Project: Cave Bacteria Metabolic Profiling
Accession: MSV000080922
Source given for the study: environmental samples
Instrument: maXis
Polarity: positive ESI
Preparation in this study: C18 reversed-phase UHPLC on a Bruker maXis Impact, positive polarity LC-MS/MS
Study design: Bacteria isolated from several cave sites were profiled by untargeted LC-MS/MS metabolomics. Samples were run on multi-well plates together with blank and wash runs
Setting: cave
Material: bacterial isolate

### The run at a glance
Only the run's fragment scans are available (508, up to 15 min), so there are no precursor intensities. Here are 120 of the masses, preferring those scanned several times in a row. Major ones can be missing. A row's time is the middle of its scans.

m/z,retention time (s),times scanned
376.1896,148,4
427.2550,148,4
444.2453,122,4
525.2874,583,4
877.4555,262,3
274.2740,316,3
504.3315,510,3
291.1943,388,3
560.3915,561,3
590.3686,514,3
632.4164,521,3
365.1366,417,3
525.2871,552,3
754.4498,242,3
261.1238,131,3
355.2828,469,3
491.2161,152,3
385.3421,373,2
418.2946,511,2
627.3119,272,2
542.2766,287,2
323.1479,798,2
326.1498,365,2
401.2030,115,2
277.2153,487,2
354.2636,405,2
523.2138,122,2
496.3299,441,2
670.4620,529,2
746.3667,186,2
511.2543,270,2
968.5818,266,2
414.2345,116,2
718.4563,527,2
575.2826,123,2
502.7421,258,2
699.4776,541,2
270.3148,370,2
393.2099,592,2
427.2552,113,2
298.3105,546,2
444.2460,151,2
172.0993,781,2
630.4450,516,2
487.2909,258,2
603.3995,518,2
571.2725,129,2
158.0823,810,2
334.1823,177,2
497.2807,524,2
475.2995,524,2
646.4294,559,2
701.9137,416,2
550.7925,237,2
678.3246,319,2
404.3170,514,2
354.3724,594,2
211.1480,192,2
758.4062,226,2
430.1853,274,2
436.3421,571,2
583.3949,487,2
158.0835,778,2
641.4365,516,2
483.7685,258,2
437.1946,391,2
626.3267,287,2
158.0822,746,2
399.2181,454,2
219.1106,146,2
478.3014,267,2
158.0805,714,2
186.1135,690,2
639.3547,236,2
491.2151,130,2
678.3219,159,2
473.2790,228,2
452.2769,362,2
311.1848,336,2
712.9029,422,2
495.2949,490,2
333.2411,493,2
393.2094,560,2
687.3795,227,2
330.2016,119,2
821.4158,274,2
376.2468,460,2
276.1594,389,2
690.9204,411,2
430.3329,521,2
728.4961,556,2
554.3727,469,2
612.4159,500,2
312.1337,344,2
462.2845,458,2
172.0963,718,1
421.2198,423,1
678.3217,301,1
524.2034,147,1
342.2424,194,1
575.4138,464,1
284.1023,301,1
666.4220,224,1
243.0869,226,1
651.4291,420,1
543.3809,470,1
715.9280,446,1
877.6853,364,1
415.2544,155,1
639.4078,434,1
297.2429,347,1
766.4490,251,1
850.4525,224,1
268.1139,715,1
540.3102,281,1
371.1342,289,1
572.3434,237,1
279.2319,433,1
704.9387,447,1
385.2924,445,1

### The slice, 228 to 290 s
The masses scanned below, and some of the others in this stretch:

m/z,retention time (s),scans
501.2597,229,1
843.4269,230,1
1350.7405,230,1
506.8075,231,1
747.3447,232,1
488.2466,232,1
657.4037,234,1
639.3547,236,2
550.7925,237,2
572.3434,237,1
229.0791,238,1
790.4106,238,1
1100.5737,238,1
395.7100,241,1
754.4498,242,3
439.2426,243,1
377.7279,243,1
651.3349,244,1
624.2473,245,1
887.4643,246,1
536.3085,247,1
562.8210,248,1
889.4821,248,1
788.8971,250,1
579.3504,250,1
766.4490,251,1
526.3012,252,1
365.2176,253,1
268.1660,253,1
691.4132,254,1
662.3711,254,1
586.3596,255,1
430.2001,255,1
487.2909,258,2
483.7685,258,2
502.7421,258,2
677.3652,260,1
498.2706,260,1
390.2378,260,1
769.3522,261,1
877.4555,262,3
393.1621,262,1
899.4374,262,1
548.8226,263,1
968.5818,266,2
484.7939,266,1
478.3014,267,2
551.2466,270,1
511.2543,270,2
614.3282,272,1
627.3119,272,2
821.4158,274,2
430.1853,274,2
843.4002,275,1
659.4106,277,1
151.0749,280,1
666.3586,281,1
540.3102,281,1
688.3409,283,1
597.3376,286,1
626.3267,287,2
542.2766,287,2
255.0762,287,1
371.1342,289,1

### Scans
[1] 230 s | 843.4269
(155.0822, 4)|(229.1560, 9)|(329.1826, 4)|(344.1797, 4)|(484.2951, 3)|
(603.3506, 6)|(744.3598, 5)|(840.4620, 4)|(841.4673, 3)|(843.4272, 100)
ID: Best ion formula, uncertain: C38H60N8NaO12+. Another ion of the same compound would help confirm this.

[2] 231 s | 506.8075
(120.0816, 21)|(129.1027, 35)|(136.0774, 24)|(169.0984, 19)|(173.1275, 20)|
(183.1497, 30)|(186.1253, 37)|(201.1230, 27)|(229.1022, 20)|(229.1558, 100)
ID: No annotation.

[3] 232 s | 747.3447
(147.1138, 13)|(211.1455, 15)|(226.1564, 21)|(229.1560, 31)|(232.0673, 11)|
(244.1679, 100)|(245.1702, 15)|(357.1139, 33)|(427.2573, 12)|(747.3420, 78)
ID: Unknown.

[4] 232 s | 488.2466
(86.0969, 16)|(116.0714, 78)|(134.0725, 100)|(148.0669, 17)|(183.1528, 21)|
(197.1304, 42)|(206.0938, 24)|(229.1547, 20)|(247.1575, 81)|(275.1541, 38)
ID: Small ions: 116.0714 C5H10NO2+, 86.0969 C5H12N+. Commonly read as 86.0969 (leucine or isoleucine immonium), though other structures fit.

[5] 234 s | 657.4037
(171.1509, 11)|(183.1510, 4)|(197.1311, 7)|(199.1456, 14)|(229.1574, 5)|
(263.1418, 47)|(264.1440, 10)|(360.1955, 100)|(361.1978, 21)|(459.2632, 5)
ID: Likely CC(C)C(N)C(=O)NC(C(=O)NC(C(=O)N1CCCC1C(=O)N1CCCC1C(=O)NC(Cc1ccccc1)C(=O)O)C(C)C)C(C)C or a close isomer (C34H52N6O7, [M+H]+). Likely class: Polypeptides.

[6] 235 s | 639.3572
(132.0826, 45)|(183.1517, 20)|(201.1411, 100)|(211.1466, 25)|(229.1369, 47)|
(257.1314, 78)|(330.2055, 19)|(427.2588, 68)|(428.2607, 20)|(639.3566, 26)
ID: Best ion formula, uncertain: C33H47N6O7+. A better scan would help confirm this.

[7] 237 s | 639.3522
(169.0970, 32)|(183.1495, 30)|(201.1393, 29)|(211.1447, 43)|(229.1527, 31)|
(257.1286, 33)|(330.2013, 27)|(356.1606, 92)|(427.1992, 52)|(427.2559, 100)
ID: Ion C33H47N6O7+, likely [M+H]+ of C33H46N6O7; structure open. A better scan would help confirm this.

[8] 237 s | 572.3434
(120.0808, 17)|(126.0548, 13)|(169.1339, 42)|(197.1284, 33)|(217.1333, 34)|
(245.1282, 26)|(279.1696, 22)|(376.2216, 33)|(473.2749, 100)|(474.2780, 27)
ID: Fragments: 473.2749 C25H37N4O5+, 217.1333 C13H17N2O+, 169.1339 C9H17N2O+. Tentatively CC(C)CC(NC(=O)C(Cc1ccccc1)NC(=O)C1CCCN1C(=O)C1CCCN1C(=O)C(N)C(C)C)C(=O)O or a related isomer (C30H45N5O6, [M+H]+). Likely class: Polypeptides.

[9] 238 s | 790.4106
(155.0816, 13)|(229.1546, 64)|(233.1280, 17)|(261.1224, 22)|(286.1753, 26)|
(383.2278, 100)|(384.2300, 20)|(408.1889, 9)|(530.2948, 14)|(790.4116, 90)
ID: Likely CCC(C)C(NC(=O)C1CCCN1C(=O)CNC(=O)C1CCCN1C(=O)C(Cc1ccccc1)NC(=O)C1CCCN1C(=O)C(N)Cc1ccc(O)cc1)C(=O)O or a close isomer (C41H55N7O9, [M+H]+).

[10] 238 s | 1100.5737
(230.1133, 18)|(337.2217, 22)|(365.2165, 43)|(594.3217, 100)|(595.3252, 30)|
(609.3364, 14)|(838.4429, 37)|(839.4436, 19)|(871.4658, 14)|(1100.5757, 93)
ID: Composition C55H78N11O13+; not identified further. Likely class: Carboxylic acids and derivatives.

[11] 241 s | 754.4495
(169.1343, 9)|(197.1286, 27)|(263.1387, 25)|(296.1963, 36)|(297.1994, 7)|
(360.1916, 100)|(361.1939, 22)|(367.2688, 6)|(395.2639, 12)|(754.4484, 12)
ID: Ion C39H60N7O8+, likely [M+H]+ of C39H59N7O8; structure open. Likely class: Polypeptides.
Chance of each structure for C39H59N7O8 [M+H]+:
  CC(C)C(N)C(=O)N1CCCC1C(=O)NC(C(=O)NC(C(=O)N1CCCC1C(=O)N1CCCC1C(=O)NC(Cc1ccccc1)C(=O)O)C(C)C)C(C)C (in silico) (0.12)
  other (0.88)

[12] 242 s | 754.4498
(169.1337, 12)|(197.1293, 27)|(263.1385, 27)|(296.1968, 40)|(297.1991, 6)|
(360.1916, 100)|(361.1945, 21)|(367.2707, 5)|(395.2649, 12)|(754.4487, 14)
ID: Ion C39H60N7O8+, likely [M+H]+ of C39H59N7O8; structure open. Likely class: Polypeptides.
Chance of each structure for C39H59N7O8 [M+H]+:
  CC(C)C(N)C(=O)N1CCCC1C(=O)NC(C(=O)NC(C(=O)N1CCCC1C(=O)N1CCCC1C(=O)NC(Cc1ccccc1)C(=O)O)C(C)C)C(C)C (in silico) (0.12)
  other (0.88)

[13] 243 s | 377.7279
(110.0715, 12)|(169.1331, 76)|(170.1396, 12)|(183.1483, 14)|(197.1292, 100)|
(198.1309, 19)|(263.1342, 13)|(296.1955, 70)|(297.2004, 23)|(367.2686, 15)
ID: No annotation.

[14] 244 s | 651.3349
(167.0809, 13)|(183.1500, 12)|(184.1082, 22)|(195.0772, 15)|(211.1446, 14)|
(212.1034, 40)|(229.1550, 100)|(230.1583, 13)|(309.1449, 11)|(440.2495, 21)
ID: Ion C30H47N6O10+, likely [M+H]+ of C30H46N6O10; structure open. A better scan would help confirm this.

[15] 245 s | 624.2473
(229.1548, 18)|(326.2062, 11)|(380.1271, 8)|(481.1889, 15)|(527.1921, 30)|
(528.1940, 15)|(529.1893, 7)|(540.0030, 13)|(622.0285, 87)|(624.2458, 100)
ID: Ion C29H39N5NaO7S+, likely [M+Na]+ of C29H39N5O7S; structure open.

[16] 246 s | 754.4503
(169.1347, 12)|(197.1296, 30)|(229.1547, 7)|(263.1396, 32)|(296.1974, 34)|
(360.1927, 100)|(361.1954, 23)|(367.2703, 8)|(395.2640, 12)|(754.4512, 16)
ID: Ion C39H60N7O8+, likely [M+H]+ of C39H59N7O8; structure open. Likely class: Polypeptides.
Chance of each structure for C39H59N7O8 [M+H]+:
  CC(C)C(N)C(=O)N1CCCC1C(=O)NC(C(=O)NC(C(=O)N1CCCC1C(=O)N1CCCC1C(=O)NC(Cc1ccccc1)C(=O)O)C(C)C)C(C)C (in silico) (0.12)
  other (0.88)

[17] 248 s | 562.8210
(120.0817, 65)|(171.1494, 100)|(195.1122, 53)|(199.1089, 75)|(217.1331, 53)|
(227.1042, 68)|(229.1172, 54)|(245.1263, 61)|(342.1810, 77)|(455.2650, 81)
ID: No annotation.

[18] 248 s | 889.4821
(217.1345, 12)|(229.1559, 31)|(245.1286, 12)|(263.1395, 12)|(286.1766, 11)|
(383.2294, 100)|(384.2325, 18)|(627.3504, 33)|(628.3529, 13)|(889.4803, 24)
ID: Tentatively CCC(C)C(NC(=O)C1CCCN1C(=O)CNC(=O)C1CCCN1C(=O)C(Cc1ccccc1)NC(=O)C1CCCN1C(=O)C(Cc1ccc(O)cc1)NC(=O)C(N)C(C)C)C(=O)O or a related isomer (C46H64N8O10, [M+H]+). Likely class: Carboxylic acids and derivatives.
Chance of each structure for C46H64N8O10 [M+H]+:
  CCC(C)C(NC(=O)C1CCCN1C(=O)CNC(=O)C1CCCN1C(=O)C(Cc1ccccc1)NC(=O)C1CCCN1C(=O)C(Cc1ccc(O)cc1)NC(=O)C(N)C(C)C)C(=O)O (0.38)
  other (0.62)

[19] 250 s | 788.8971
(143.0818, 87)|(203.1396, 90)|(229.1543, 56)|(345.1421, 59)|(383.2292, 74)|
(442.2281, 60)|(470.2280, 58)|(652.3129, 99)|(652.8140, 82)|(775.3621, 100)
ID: Not annotated.

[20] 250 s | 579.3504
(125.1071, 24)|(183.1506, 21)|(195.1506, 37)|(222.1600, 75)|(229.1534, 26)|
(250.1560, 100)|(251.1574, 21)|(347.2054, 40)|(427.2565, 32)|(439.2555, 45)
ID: Unassigned.

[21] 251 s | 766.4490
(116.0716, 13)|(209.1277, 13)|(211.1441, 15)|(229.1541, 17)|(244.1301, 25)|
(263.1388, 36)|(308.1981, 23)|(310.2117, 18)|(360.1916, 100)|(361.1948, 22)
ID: Best ion formula, uncertain: C40H60N7O8+. A better scan would help confirm this.

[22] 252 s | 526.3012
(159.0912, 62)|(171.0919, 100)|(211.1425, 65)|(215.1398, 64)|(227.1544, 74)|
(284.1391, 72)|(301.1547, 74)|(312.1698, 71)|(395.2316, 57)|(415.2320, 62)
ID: Unknown.

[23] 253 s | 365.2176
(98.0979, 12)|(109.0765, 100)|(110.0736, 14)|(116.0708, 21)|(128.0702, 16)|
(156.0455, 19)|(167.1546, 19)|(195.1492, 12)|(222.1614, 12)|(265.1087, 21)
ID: Small ions: 116.0708 C5H10NO2+, 98.0979 C6H12N+.

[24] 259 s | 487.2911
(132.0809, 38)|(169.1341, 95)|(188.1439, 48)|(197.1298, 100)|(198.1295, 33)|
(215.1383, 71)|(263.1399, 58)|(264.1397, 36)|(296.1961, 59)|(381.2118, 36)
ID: Ion C26H39N4O5+, likely [M+H]+ of C26H38N4O5; structure open. A better scan would help confirm this.

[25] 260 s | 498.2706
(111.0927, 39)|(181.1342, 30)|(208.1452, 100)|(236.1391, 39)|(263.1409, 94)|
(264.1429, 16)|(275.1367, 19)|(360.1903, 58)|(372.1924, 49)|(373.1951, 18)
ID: Small ions: 111.0927 C6H11N2+. Candidate ion formulas, none certain: C26H36N5O5+, score 0.13.

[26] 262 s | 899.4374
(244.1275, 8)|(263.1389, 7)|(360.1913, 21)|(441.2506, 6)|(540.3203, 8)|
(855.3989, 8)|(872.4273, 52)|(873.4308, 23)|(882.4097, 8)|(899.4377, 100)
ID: Losses from the precursor: NH3 to 882.4097, HCN to 872.4273.

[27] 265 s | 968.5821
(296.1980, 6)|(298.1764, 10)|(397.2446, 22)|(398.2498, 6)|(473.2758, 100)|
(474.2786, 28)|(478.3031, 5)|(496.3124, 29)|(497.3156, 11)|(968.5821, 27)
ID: Tentatively CC(C)CC(NC(=O)C(Cc1ccccc1)NC(=O)C1CCCN1C(=O)C1CCCN1C(=O)C(NC(=O)C(NC(=O)C(NC(=O)C1CCCN1C(=O)C(N)C(C)O)C(C)C)C(C)C)C(C)C)C(=O)O or a related isomer (C49H77N9O11, [M+H]+). Likely class: Polypeptides.
Chance of each structure for C49H77N9O11 [M+H]+:
  CC(C)CC(NC(=O)C(Cc1ccccc1)NC(=O)C1CCCN1C(=O)C1CCCN1C(=O)C(NC(=O)C(NC(=O)C(NC(=O)C1CCCN1C(=O)C(N)C(C)O)C(C)C)C(C)C)C(C)C)C(=O)O (0.38)
  other (0.62)

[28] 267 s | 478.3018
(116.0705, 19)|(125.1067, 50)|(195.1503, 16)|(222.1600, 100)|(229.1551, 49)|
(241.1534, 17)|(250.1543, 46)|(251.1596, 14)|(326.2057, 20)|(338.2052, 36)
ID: Ion C24H40N5O5+, likely [M+H]+ of C24H39N5O5; structure open. Likely class: Polypeptides.

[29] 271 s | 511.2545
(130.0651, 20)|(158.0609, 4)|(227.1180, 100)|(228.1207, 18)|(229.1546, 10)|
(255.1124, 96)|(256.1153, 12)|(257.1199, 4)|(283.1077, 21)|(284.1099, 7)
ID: Ion C27H35N4O6+, likely [M+H]+ of C27H34N4O6; structure open.

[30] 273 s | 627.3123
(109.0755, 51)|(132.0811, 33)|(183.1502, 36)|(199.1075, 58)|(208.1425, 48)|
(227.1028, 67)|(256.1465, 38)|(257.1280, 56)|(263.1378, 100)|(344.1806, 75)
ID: Not annotated.

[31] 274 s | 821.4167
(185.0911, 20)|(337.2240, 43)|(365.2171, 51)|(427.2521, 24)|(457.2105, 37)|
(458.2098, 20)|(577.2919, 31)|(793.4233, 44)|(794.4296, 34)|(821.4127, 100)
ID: Losses from the precursor: CO to 793.4233. Ion C41H57N8O10+, likely [M+H]+ of C41H56N8O10; structure open.

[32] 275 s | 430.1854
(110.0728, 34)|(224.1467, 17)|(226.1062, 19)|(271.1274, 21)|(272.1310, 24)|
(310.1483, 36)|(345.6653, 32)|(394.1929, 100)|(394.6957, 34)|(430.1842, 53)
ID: No confident match or formula.

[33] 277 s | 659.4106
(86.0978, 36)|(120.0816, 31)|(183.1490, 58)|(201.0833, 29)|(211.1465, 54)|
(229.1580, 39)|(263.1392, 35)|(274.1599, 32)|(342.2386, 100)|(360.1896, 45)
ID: Small ions: 86.0978 C5H12N+. Commonly read as 86.0978 (leucine or isoleucine immonium), though other structures fit.

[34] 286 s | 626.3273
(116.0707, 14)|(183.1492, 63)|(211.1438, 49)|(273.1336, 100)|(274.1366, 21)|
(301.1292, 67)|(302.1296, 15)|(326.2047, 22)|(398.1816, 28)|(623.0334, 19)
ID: Ion C31H44N7O7+, likely [M+H]+ of C31H43N7O7; structure open.

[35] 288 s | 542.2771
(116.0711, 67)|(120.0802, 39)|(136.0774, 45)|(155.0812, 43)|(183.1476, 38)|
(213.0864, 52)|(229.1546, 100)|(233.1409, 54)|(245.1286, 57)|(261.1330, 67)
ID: Small ions: 116.0711 C5H10NO2+.

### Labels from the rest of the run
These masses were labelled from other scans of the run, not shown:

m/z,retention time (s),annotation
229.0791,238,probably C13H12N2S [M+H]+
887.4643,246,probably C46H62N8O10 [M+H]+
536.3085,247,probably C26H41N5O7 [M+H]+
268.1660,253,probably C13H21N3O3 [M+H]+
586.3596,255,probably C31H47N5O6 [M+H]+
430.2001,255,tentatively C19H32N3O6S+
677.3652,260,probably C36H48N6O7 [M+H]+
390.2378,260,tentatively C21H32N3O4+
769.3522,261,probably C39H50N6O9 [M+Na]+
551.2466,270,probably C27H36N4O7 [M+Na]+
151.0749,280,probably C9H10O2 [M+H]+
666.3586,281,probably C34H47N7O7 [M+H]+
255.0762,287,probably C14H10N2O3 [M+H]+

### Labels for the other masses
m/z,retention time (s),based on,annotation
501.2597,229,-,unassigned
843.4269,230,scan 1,tentatively C38H60N8NaO12+
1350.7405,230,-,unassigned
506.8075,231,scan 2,unassigned
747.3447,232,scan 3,unassigned
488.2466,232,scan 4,unassigned
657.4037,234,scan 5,"likely CC(C)C(N)C(=O)NC(C(=O)NC(C(=O)N1CCCC1C(=O)N1CCCC1C(=O)NC(Cc1ccccc1)C(=O)O)C(C)C)C(C)C or an isomer, C34H52N6O7 [M+H]+"
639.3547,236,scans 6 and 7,probably C33H46N6O7 [M+H]+
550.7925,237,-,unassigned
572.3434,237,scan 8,"tentatively CC(C)CC(NC(=O)C(Cc1ccccc1)NC(=O)C1CCCN1C(=O)C1CCCN1C(=O)C(N)C(C)C)C(=O)O or an isomer, C30H45N5O6 [M+H]+"
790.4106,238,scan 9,"likely CCC(C)C(NC(=O)C1CCCN1C(=O)CNC(=O)C1CCCN1C(=O)C(Cc1ccccc1)NC(=O)C1CCCN1C(=O)C(N)Cc1ccc(O)cc1)C(=O)O or an isomer, C41H55N7O9 [M+H]+"
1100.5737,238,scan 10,C55H78N11O13+
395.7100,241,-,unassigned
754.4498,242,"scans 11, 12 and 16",probably C39H59N7O8 [M+H]+
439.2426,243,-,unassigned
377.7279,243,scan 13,unassigned
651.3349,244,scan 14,probably C30H46N6O10 [M+H]+
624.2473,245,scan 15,probably C29H39N5O7S [M+Na]+
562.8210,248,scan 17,unassigned
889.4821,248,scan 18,"tentatively CCC(C)C(NC(=O)C1CCCN1C(=O)CNC(=O)C1CCCN1C(=O)C(Cc1ccccc1)NC(=O)C1CCCN1C(=O)C(Cc1ccc(O)cc1)NC(=O)C(N)C(C)C)C(=O)O or an isomer, C46H64N8O10 [M+H]+"
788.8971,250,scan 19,unassigned
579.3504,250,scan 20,unassigned
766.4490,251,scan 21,tentatively C40H60N7O8+
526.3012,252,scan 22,unassigned
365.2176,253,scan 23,unassigned
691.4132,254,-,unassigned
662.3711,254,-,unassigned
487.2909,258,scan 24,probably C26H38N4O5 [M+H]+
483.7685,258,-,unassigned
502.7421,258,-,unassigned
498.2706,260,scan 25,unassigned
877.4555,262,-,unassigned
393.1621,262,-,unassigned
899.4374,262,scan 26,unassigned
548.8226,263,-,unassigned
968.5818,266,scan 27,"tentatively CC(C)CC(NC(=O)C(Cc1ccccc1)NC(=O)C1CCCN1C(=O)C1CCCN1C(=O)C(NC(=O)C(NC(=O)C(NC(=O)C1CCCN1C(=O)C(N)C(C)O)C(C)C)C(C)C)C(C)C)C(=O)O or an isomer, C49H77N9O11 [M+H]+"
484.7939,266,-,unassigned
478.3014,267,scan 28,probably C24H39N5O5 [M+H]+
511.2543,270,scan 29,probably C27H34N4O6 [M+H]+
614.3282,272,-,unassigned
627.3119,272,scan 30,unassigned
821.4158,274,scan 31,probably C41H56N8O10 [M+H]+
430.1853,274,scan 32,unassigned
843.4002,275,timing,probably [M+Na]+ of the molecule that gives 821.4158 (C41H56N8O10)
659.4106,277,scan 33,unassigned
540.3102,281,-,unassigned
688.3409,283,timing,probably [M+Na]+ of the molecule that gives 666.3586 (C34H47N7O7)
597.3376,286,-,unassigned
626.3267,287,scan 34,probably C31H43N7O7 [M+H]+
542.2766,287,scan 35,unassigned
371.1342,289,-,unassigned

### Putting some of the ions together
- At 274 s, 2 masses probably come from one molecule, C41H56N8O10: 821.4158 [M+H]+ and 843.4002 [M+Na]+.
- At 281 s, 2 masses probably come from one molecule, C34H47N7O7: 666.3586 [M+H]+ and 688.3409 [M+Na]+.